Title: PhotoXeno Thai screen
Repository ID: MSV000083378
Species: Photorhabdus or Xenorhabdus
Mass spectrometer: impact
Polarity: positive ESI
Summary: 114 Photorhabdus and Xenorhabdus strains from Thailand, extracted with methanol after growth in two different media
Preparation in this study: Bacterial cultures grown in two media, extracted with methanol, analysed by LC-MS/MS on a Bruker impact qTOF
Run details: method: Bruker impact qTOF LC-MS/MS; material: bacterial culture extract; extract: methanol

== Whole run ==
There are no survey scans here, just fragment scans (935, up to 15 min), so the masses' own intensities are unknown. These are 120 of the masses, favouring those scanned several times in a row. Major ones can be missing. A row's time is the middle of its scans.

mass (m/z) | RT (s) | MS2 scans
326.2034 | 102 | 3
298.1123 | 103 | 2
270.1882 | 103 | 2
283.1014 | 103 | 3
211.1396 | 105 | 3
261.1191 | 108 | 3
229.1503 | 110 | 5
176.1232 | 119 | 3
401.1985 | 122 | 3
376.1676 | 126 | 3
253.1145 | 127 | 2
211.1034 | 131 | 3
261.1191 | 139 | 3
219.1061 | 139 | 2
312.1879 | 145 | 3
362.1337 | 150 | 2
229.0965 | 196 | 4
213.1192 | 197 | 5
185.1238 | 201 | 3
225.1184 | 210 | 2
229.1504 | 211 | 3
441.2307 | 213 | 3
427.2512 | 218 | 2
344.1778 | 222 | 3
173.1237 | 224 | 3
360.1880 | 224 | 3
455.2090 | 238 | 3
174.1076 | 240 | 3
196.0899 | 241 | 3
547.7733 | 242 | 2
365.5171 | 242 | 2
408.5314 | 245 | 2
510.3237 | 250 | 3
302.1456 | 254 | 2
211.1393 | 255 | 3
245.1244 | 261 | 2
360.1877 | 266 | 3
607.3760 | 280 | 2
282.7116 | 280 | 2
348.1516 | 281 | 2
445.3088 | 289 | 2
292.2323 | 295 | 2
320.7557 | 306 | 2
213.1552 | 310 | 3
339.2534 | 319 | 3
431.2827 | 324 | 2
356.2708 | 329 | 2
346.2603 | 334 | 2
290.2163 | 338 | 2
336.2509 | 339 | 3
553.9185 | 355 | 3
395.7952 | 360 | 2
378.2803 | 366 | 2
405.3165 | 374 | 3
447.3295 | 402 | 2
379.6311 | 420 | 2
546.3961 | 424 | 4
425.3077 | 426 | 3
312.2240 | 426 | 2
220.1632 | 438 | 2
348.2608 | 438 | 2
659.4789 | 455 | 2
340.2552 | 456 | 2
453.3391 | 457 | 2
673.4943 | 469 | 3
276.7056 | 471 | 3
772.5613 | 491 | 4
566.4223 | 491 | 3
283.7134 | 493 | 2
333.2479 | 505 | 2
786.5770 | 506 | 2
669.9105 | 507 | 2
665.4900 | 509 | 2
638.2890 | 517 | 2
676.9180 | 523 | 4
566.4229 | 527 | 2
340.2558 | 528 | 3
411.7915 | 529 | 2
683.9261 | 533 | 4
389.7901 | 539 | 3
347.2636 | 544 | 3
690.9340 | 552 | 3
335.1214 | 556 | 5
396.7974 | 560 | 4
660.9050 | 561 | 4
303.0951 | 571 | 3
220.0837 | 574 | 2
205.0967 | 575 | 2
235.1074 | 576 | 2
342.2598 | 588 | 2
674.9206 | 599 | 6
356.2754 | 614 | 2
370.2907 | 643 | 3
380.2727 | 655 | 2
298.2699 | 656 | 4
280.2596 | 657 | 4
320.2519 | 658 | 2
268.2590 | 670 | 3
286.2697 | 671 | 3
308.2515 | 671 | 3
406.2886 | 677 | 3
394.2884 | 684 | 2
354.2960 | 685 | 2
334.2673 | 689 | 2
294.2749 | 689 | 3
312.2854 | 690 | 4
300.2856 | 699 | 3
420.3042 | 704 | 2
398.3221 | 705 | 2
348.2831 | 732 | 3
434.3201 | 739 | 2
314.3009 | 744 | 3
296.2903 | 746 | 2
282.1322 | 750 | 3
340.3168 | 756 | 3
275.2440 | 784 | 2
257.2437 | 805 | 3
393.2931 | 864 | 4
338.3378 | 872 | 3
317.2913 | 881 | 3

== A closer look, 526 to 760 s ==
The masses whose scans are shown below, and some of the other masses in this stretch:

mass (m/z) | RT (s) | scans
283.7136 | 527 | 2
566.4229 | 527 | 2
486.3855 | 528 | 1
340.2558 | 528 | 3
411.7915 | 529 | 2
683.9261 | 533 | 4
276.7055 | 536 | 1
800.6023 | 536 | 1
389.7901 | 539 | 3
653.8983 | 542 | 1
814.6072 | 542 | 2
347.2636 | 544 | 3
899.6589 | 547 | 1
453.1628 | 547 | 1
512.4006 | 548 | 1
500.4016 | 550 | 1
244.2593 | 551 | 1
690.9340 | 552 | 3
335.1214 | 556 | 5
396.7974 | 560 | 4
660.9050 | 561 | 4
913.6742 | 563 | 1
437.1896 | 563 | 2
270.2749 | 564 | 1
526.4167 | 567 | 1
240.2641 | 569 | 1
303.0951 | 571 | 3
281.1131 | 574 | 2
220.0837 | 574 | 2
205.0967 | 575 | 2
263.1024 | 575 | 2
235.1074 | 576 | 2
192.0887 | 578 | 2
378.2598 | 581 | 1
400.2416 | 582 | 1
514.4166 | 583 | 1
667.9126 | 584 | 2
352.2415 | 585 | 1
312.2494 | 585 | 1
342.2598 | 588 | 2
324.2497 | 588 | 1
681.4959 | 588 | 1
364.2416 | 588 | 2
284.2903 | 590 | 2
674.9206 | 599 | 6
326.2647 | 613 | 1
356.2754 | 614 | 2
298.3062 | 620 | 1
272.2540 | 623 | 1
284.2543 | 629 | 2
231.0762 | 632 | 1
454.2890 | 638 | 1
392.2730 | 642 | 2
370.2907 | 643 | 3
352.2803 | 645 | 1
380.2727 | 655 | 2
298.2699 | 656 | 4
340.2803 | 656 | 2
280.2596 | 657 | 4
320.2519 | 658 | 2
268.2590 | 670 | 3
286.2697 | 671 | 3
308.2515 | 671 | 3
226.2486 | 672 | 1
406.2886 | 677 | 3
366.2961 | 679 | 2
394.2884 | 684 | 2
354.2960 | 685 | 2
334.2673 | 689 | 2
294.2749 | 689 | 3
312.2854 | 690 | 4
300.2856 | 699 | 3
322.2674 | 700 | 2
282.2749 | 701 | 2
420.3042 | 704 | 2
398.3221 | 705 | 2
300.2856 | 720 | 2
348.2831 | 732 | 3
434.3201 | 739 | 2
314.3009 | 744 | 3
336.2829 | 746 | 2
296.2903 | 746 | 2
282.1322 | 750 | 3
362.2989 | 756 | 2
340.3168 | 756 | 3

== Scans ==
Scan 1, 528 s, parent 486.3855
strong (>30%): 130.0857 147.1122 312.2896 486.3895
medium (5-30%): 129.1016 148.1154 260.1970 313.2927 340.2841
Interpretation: C26H52N3O5+; most likely C26H51N3O5 as [M+H]+. No structure assigned. Likely class: Polypeptides.
Fragment ions:
- 130.0857: C6H12NO2+
- 147.1122: C6H15N2O2+
- 312.2896: C19H38NO2+
- 340.2841: C20H38NO3+
- 486.3895: precursor
Candidates for C26H51N3O5 [M+H]+, with the chance of each:
- CCCCCCCCCCCC(O)CC(=O)NC(C(=O)NC(CCCCN)C(=O)O)C(C)CC (in silico) (0.09)
- CCCCCCCCCCCC(O)CC(=O)NC(CC(C)C)C(=O)NC(CCCCN)C(=O)O (in silico) (0.04)
- something else (0.87)

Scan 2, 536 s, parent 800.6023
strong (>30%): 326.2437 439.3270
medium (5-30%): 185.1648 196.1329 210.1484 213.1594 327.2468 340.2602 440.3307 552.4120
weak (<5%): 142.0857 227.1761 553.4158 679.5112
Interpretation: C44H78N7O6+; most likely C44H77N7O6 as [M+H]+. No structure assigned. Likely class: Carboxylic acids and derivatives.
Fragment ions:
- 142.0857: C7H12NO2+
- 185.1648: C10H21N2O+
- 196.1329: C11H18NO2+
- 210.1484: C12H20NO2+
- 213.1594: C11H21N2O2+
Candidates for C44H77N7O6 [M+H]+, with the chance of each:
- CNC(C(=O)NC(C(=O)N(C)C(C(=O)N(C)C(C(=O)N(C)C(C(=O)N(C)C(CC(C)C)C(=O)NCCc1ccccc1)C(C)C)C(C)C)C(C)C)C(C)C)C(C)C (in silico) (0.12)
- Rhabdopeptide 5, CNC(CC(C)C)C(=O)N(C)C(C(=O)NC(C(=O)N(C)C(C(=O)N(C)C(C(=O)N(C)C(C(=O)NCCc1ccccc1)C(C)C)C(C)C)C(C)C)C(C)C)C(C)C (0.06)
- something else (0.82)

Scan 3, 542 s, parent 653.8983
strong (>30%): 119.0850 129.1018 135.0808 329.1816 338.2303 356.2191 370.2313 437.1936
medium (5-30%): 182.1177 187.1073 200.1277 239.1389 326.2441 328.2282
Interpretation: Formula: undetermined. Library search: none.

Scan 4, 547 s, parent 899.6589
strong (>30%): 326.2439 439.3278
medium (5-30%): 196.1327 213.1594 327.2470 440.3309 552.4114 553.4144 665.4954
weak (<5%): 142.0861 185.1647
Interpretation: [M+H]+ of C49H86N8O7; a weak lead is CNC(C(=O)NC(C(=O)N(C)C(C(=O)N(C)C(C(=O)N(C)C(C(=O)N(C)C(C(=O)N(C)C(C(=O)NCCc1ccccc1)C(C)C)C(C)C)C(C)C)C(C)C)C(C)C)C(C)C)C(C)C or something close to it.
Fragment ions:
- 196.1327: C11H18NO2+
- 213.1594: C11H21N2O2+

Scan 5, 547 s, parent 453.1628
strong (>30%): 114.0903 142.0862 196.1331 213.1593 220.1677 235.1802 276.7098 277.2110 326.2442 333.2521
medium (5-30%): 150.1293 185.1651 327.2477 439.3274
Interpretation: Formula: undetermined. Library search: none.

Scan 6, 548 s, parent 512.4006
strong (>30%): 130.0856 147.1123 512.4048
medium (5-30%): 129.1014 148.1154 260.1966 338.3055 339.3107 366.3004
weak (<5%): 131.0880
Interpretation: C28H54N3O5+; most likely C28H53N3O5 as [M+H]+. No structure assigned.
Fragment ions:
- 130.0856: C6H12NO2+
- 147.1123: C6H15N2O2+
- 338.3055: C21H40NO2+
- 366.3004: C22H40NO3+
- 512.4048: precursor

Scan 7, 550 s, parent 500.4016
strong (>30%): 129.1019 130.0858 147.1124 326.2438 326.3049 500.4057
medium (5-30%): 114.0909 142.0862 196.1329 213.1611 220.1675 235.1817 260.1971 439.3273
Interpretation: C27H54N3O5+; most likely C27H53N3O5 as [M+H]+. No structure assigned. Likely class: Polypeptides.
Fragment ions:
- 114.0909: C6H12NO+
- 130.0858: C6H12NO2+
- 142.0862: C7H12NO2+
- 147.1124: C6H15N2O2+
- 196.1329: C11H18NO2+
- 213.1611: C16H21+
- 220.1675: C14H22NO+
- 235.1817: C14H23N2O+
- 326.2438: C17H32N3O3+
- 326.3049: C20H40NO2+
- 500.4057: precursor

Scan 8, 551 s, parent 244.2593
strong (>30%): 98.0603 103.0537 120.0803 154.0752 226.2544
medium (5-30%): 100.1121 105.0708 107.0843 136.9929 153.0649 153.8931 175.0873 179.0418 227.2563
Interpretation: Tentative composition C15H34NO+. A better scan would help confirm this. Much of the strong signal is not assigned to this ion.

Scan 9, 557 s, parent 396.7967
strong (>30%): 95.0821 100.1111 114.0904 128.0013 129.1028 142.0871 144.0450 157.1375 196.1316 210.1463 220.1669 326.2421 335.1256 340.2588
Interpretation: Small ions: 142.0871 C7H12NO2+, 100.1111 C6H14N+. Formula: undetermined. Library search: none.

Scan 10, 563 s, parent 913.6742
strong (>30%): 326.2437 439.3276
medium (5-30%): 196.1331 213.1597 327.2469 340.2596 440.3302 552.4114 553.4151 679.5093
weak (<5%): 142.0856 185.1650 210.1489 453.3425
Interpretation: Tentative composition C50H89N8O7+. A better scan would help confirm this.
Fragment ions:
- 142.0856: C7H12NO2+
- 185.1650: C10H21N2O+
- 196.1331: C11H18NO2+
- 210.1489: C12H20NO2+
- 213.1597: C11H21N2O2+
Candidates for C50H88N8O7 [M+H]+, with the chance of each:
- CC(C)C(NC(=O)C(C(C)C)N(C)C)C(=O)N(C)C(C(=O)N(C)C(C(=O)N(C)C(C(=O)N(C)C(C(=O)N(C)C(C(=O)NCCc1ccccc1)C(C)C)C(C)C)C(C)C)C(C)C)C(C)C (in silico) (0.08)
- CNC(CC(C)C)C(=O)N(C)C(C(=O)NC(C(=O)N(C)C(C(=O)N(C)C(C(=O)N(C)C(C(=O)N(C)C(C(=O)NCCc1ccccc1)C(C)C)C(C)C)C(C)C)C(C)C)C(C)C)C(C)C (0.04)
- something else (0.88)

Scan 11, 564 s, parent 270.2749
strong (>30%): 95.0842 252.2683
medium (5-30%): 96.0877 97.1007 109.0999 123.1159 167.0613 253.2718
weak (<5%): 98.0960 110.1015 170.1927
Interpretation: Tentative composition C17H36NO+. A better scan would help confirm this.
Fragment ions:
- 95.0842: C7H11+
- 97.1007: C7H13+
- 109.0999: C8H13+
- 123.1159: C9H15+
- 252.2683: C17H34N+

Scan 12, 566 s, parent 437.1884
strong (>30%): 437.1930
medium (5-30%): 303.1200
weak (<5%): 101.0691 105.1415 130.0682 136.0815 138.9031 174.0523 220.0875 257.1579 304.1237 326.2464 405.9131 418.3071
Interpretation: The ion is C24H30NaO6+. A better scan would help confirm this.

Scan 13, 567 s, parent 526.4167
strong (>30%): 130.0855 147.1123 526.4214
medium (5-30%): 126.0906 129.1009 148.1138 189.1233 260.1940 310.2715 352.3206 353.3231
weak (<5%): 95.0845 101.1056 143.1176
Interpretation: Tentative composition C29H56N3O5+.
Fragment ions:
- 95.0845: C7H11+
- 101.1056: C5H13N2+
- 126.0906: C7H12NO+
- 130.0855: C6H12NO2+
- 143.1176: C7H15N2O+
- 147.1123: C6H15N2O2+
- 189.1233: C8H17N2O3+
- 260.1940: C12H26N3O3+
- 310.2715: C19H36NO2+
- 352.3206: C22H42NO2+
- 526.4214: precursor

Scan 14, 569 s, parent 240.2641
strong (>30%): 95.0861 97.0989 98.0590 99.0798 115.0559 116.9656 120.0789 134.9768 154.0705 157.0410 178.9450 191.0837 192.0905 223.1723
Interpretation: Small ions: 97.0989 C7H13+. Formula: undetermined. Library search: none.

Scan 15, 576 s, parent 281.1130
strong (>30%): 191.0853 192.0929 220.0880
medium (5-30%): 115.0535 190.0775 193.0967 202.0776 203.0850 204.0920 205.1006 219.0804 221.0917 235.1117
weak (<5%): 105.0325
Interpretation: [M+H]+ of C18H16O3, probably xenofuranone, COC1=C(c2ccccc2)C(Cc2ccccc2)OC1=O. A better scan would help confirm this.
Fragment ions:
- 105.0325: C7H5O+
- 115.0535: C9H7+
- 191.0853: C15H11+
- 203.0850: C16H11+
- 205.1006: C16H13+
- 219.0804: C16H11O+
- 235.1117: C17H15O+
Candidates for C18H16O3 [M+H]+, with the chance of each:
- xenofuranone, COC1=C(c2ccccc2)C(Cc2ccccc2)OC1=O (0.73)
- 2-methoxy-5,5-diphenylpenta-2,4-dienoic acid, COC(=CC=C(c1ccccc1)c1ccccc1)C(=O)O (0.03)
- something else (0.24)

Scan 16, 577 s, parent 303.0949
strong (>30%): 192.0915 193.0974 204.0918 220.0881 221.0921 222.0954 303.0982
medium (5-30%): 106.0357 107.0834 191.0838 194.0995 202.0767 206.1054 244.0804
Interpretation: Appears at about the same time as scan 15, and together they fit one molecule, C18H16O3, as [M+H]+ there and [M+Na]+ here. Without that clue: Formula: undetermined. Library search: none.

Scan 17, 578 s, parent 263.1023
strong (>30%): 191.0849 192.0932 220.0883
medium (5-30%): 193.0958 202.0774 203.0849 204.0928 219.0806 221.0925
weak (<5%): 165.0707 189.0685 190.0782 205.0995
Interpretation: Comes out with scan 15, and together they fit one molecule, C18H16O3, as [M+H]+ there and [M+H-H2O]+ here. Going by this scan only: Formula candidates: C18H15O2+, score 0.22; C16H16NaO2+, score 0.10. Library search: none.

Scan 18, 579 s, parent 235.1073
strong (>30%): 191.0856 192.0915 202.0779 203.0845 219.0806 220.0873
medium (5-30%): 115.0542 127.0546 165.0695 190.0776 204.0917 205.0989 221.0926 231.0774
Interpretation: The ion is C17H15O+. A better scan would help confirm this.
Fragment ions:
- 115.0542: C9H7+
- 127.0546: C10H7+
- 165.0695: C13H9+
- 191.0856: C15H11+
- 203.0845: C16H11+
- 205.0989: C16H13+
- 219.0806: C16H11O+

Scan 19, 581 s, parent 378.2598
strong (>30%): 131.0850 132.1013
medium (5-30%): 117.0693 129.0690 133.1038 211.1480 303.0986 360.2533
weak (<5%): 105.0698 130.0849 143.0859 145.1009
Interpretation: C22H36NO4+; most likely C22H35NO4 as [M+H]+. No structure assigned.
Fragment ions:
- 105.0698: C8H9+
- 117.0693: C9H9+
- 129.0690: C10H9+
- 130.0849: C6H12NO2+
- 131.0850: C10H11+
- 132.1013: C6H14NO2+
- 145.1009: C11H13+
- 360.2533: C22H34NO3+

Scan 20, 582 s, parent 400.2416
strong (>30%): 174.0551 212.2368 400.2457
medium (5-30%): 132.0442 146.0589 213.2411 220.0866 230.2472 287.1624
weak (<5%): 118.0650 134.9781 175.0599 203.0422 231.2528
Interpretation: Appears at about the same time as scan 19, and the two masses fit one molecule, C22H35NO4, as [M+H]+ there and [M+Na]+ here. The ion is then C22H35NNaO4+.
Fragment ions:
- 118.0650: C8H8N+
- 132.0442: C8H6NO+
- 146.0589: C9H8NO+
- 174.0551: C10H8NO2+
- 212.2368: C14H30N+
- 230.2472: C14H32NO+
- 400.2457: precursor

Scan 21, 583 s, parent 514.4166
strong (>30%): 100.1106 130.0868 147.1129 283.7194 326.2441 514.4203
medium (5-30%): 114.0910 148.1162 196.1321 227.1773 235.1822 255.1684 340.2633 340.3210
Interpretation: C28H56N3O5+; most likely C28H55N3O5 as [M+H]+. No structure assigned. A better scan would help confirm this.
Fragment ions:
- 100.1106: C6H14N+
- 114.0910: C6H12NO+
- 130.0868: C6H12NO2+
- 147.1129: C6H15N2O2+
- 196.1321: C11H18NO2+
- 227.1773: C17H23+
- 255.1684: C13H23N2O3+
- 326.2441: C17H32N3O3+
- 340.3210: C21H42NO2+
- 514.4203: precursor
Candidates for C28H55N3O5 [M+H]+, with the chance of each:
- CCCCCCCCCCCCCC(O)CC(=O)NC(C(=O)NC(CCCCN)C(=O)O)C(C)CC (in silico) (0.08)
- CCCCCCCCCCCCCC(O)CC(=O)NC(CC(C)C)C(=O)NC(CCCCN)C(=O)O (in silico) (0.03)
- something else (0.89)

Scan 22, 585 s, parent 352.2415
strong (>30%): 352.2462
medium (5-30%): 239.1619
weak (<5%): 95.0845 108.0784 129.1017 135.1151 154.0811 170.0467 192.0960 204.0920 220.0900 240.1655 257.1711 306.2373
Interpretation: Tentative composition C18H35NNaO4+. This ion alone may not settle the call.
Fragment ions:
- 154.0811: C6H13NNaO2+
- 306.2373: C17H33NNaO2+
- 352.2462: precursor

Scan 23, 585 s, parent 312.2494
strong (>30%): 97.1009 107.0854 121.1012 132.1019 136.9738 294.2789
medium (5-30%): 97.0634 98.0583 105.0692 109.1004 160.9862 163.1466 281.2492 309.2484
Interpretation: Tentative composition C18H34NO3+. A better scan would help confirm this.

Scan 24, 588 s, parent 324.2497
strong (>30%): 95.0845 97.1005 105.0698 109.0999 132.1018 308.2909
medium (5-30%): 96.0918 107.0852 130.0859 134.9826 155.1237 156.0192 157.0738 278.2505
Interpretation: Tentative composition C19H34NO3+.
Fragment ions:
- 95.0845: C7H11+
- 97.1005: C7H13+
- 105.0698: C8H9+
- 107.0852: C8H11+
- 109.0999: C8H13+
- 130.0859: C6H12NO2+
- 132.1018: C6H14NO2+

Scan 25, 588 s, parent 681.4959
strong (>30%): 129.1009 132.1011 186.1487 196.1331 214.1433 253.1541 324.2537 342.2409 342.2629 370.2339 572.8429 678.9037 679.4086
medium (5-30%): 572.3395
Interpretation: C36H70N2NaO8+; most likely C18H35NO4 as [2M+Na]+. No structure assigned. This ion alone may not settle the call.
Fragment ions:
- 132.1011: C6H14NO2+
- 186.1487: C10H20NO2+
- 196.1331: C11H18NO2+
- 214.1433: C11H20NO3+
- 324.2537: C19H34NO3+

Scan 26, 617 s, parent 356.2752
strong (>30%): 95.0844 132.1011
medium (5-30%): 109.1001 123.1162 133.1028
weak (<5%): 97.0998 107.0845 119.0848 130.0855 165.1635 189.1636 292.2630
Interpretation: C20H38NO4+; most likely C20H37NO4 as [M+H]+. No structure assigned.
Fragment ions:
- 95.0844: C7H11+
- 97.0998: C7H13+
- 109.1001: C8H13+
- 119.0848: C9H11+
- 123.1162: C9H15+
- 130.0855: C6H12NO2+
- 132.1011: C6H14NO2+
- 165.1635: C12H21+
- 189.1636: C14H21+

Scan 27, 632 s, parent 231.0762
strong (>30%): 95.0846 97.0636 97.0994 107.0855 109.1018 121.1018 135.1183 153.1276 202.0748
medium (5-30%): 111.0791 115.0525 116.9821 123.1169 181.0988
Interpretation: Small ions: 123.1169 C9H15+, 121.1018 C9H13+, 109.1018 C8H13+, 107.0855 C8H11+, 97.0994 C7H13+. Formula candidates: C10H16O4P+, score 0.20. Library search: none.

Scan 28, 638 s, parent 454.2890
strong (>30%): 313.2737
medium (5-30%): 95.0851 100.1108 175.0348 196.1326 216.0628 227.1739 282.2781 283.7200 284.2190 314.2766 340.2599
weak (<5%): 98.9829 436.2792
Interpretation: Fragments are those of a lysophosphatidylethanolamine. Mass fits LPE 16:0, C21H44NO7P, as [M+H]+.
Fragment ions:
- 95.0851: C7H11+
- 98.9829: H4O4P+
- 100.1108: C6H14N+
- 175.0348: C3H12O6P+
- 196.1326: C11H18NO2+
- 282.2781: C18H36NO+
- 284.2190: C16H30NO3+
- 313.2737: C19H37O3+
- 340.2599: C16H39NO4P+
- 436.2792: C21H43NO6P+

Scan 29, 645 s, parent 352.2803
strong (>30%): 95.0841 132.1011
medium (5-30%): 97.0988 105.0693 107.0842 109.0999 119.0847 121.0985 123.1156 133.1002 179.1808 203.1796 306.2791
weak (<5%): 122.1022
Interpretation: The ion is C21H38NO3+.
Fragment ions:
- 95.0841: C7H11+
- 97.0988: C7H13+
- 105.0693: C8H9+
- 107.0842: C8H11+
- 109.0999: C8H13+
- 119.0847: C9H11+
- 123.1156: C9H15+
- 132.1011: C6H14NO2+
- 133.1002: C10H13+
- 203.1796: C15H23+
- 306.2791: C20H36NO+

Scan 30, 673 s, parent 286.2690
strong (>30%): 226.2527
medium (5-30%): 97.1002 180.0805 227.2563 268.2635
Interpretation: C17H36NO2+; most likely C17H35NO2 as [M+H]+. No structure assigned.
Fragment ions:
- 97.1002: C7H13+
- 226.2527: C15H32N+
- 268.2635: C17H34NO+

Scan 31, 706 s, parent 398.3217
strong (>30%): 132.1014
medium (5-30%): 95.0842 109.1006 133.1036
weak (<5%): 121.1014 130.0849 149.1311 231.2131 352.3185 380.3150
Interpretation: The ion is C23H44NO4+. Likely class: Carboxylic acids and derivatives.
Fragment ions:
- 95.0842: C7H11+
- 109.1006: C8H13+
- 132.1014: C6H14NO2+
- 380.3150: C23H42NO3+

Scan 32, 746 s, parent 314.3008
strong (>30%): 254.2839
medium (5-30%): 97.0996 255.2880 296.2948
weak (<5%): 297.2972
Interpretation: C19H40NO2+; most likely C19H39NO2 as [M+H]+. No structure assigned.
Fragment ions:
- 97.0996: C7H13+
- 254.2839: C17H36N+
- 296.2948: C19H38NO+
Candidates for C19H39NO2 [M+H]+, with the chance of each:
- CCCCCCCCCCCCCCC(O)C(C)NC(C)=O (in silico) (0.10)
- something else (0.90)

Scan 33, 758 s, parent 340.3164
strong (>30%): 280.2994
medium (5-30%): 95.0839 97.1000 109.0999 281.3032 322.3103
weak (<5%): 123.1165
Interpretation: C21H42NO2+; most likely C21H41NO2 as [M+H]+. No structure assigned.
Fragment ions:
- 95.0839: C7H11+
- 97.1000: C7H13+
- 109.0999: C8H13+
- 123.1165: C9H15+
- 280.2994: C19H38N+
- 322.3103: C21H40NO+

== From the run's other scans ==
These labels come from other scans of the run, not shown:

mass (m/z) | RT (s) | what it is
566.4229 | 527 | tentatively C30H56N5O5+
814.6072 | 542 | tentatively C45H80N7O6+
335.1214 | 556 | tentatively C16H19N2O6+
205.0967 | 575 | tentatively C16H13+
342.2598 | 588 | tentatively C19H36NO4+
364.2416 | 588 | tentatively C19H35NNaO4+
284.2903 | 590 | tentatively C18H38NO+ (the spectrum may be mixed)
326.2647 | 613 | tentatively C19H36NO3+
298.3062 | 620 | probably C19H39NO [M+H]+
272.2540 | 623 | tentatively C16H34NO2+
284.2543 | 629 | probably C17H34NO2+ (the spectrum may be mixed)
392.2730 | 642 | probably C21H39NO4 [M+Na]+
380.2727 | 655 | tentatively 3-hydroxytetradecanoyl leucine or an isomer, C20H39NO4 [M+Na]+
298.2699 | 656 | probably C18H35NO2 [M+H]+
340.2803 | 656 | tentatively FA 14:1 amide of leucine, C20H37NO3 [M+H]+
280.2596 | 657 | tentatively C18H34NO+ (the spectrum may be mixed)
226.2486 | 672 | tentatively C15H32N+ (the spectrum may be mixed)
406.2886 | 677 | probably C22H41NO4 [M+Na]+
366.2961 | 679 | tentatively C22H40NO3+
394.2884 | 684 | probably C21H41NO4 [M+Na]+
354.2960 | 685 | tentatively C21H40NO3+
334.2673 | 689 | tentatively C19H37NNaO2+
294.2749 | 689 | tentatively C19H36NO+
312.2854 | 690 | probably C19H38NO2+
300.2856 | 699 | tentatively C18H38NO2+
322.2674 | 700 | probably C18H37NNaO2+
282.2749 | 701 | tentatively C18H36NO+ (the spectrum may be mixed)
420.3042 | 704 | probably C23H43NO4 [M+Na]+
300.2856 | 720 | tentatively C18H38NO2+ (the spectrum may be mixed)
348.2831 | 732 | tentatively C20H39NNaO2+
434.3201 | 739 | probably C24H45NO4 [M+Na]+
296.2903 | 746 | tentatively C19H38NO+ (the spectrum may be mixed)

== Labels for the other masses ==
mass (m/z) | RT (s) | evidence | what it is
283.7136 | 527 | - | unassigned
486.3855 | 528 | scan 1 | probably C26H51N3O5 [M+H]+
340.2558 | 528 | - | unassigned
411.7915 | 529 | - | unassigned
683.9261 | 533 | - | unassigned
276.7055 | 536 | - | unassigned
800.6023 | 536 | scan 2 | probably C44H77N7O6 [M+H]+
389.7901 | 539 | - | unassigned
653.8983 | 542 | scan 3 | unassigned
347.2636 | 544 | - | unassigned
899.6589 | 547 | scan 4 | tentatively CNC(C(=O)NC(C(=O)N(C)C(C(=O)N(C)C(C(=O)N(C)C(C(=O)N(C)C(C(=O)N(C)C(C(=O)NCCc1ccccc1)C(C)C)C(C)C)C(C)C)C(C)C)C(C)C)C(C)C)C(C)C or an isomer, C49H86N8O7 [M+H]+
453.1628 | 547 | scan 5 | unassigned
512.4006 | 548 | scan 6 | probably C28H53N3O5 [M+H]+
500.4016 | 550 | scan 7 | probably C27H53N3O5 [M+H]+
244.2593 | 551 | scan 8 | tentatively C15H34NO+ (the spectrum may be mixed)
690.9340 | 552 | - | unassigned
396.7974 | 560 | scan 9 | unassigned
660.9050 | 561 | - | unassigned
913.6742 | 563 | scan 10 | tentatively C50H89N8O7+
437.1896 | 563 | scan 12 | probably C24H30NaO6+
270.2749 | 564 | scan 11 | tentatively C17H36NO+
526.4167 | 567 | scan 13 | tentatively C29H56N3O5+
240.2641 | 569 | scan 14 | unassigned
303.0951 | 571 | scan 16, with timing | probably [M+Na]+ of the molecule that gives 281.1131 (likely xenofuranone)
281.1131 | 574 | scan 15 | likely xenofuranone, C18H16O3 [M+H]+
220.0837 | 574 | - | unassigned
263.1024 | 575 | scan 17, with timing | probably [M+H-H2O]+ of the molecule that gives 281.1131 (likely xenofuranone)
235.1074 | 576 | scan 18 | probably C17H15O+
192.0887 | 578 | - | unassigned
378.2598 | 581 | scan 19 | probably C22H35NO4 [M+H]+
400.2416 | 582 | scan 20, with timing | probably [M+Na]+ of the molecule that gives 378.2598 (C22H35NO4)
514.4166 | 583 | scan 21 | probably C28H55N3O5 [M+H]+
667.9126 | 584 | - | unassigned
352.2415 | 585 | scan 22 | tentatively C18H35NNaO4+
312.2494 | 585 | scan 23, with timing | probably [M+H-H2O]+ of the molecule that gives 681.4959 (C18H35NO4)
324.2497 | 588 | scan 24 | tentatively C19H34NO3+
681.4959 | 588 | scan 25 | probably C18H35NO4 [2M+Na]+
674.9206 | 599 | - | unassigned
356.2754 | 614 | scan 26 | probably C20H37NO4 [M+H]+
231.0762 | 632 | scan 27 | unassigned
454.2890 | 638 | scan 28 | LPE 16:0, C21H44NO7P [M+H]+
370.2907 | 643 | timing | probably [M+H]+ of the molecule that gives 392.2730 (C21H39NO4)
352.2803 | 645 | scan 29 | C21H38NO3+
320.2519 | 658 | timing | probably [M+Na]+ of the molecule that gives 298.2699 (C18H35NO2)
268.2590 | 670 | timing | probably [M+H-H2O]+ of the molecule that gives 286.2697 (C17H35NO2)
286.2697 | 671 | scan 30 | probably C17H35NO2 [M+H]+
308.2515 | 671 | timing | probably [M+Na]+ of the molecule that gives 286.2697 (C17H35NO2)
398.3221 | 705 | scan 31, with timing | probably [M+H]+ of the molecule that gives 420.3042 (C23H43NO4)
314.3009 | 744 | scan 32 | probably C19H39NO2 [M+H]+
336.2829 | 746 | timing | probably [M+Na]+ of the molecule that gives 314.3009 (C19H39NO2)
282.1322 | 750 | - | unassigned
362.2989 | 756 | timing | probably [M+Na]+ of the molecule that gives 340.3168 (C21H41NO2)
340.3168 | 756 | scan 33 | probably C21H41NO2 [M+H]+

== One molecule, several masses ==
- At 574 s, 3 masses probably come from one molecule, likely xenofuranone (C18H16O3): 281.1131 [M+H]+, 303.0951 [M+Na]+ and 263.1024 [M+H-H2O]+.
- At 581 s, 2 masses probably come from one molecule, C22H35NO4: 378.2598 [M+H]+ and 400.2416 [M+Na]+.
- At 588 s, 2 masses probably come from one molecule, C18H35NO4: 681.4959 [2M+Na]+ and 312.2494 [M+H-H2O]+.
- At 642 s, 2 masses probably come from one molecule, C21H39NO4: 392.2730 [M+Na]+ and 370.2907 [M+H]+.
- At 656 s, 2 masses probably come from one molecule, C18H35NO2: 298.2699 [M+H]+ and 320.2519 [M+Na]+.
- At 671 s, 3 masses probably come from one molecule, C17H35NO2: 286.2697 [M+H]+, 308.2515 [M+Na]+ and 268.2590 [M+H-H2O]+.
- At 704 s, 2 masses probably come from one molecule, C23H43NO4: 420.3042 [M+Na]+ and 398.3221 [M+H]+.
- At 744 s, 2 masses probably come from one molecule, C19H39NO2: 314.3009 [M+H]+ and 336.2829 [M+Na]+.
- At 756 s, 2 masses probably come from one molecule, C21H41NO2: 340.3168 [M+H]+ and 362.2989 [M+Na]+.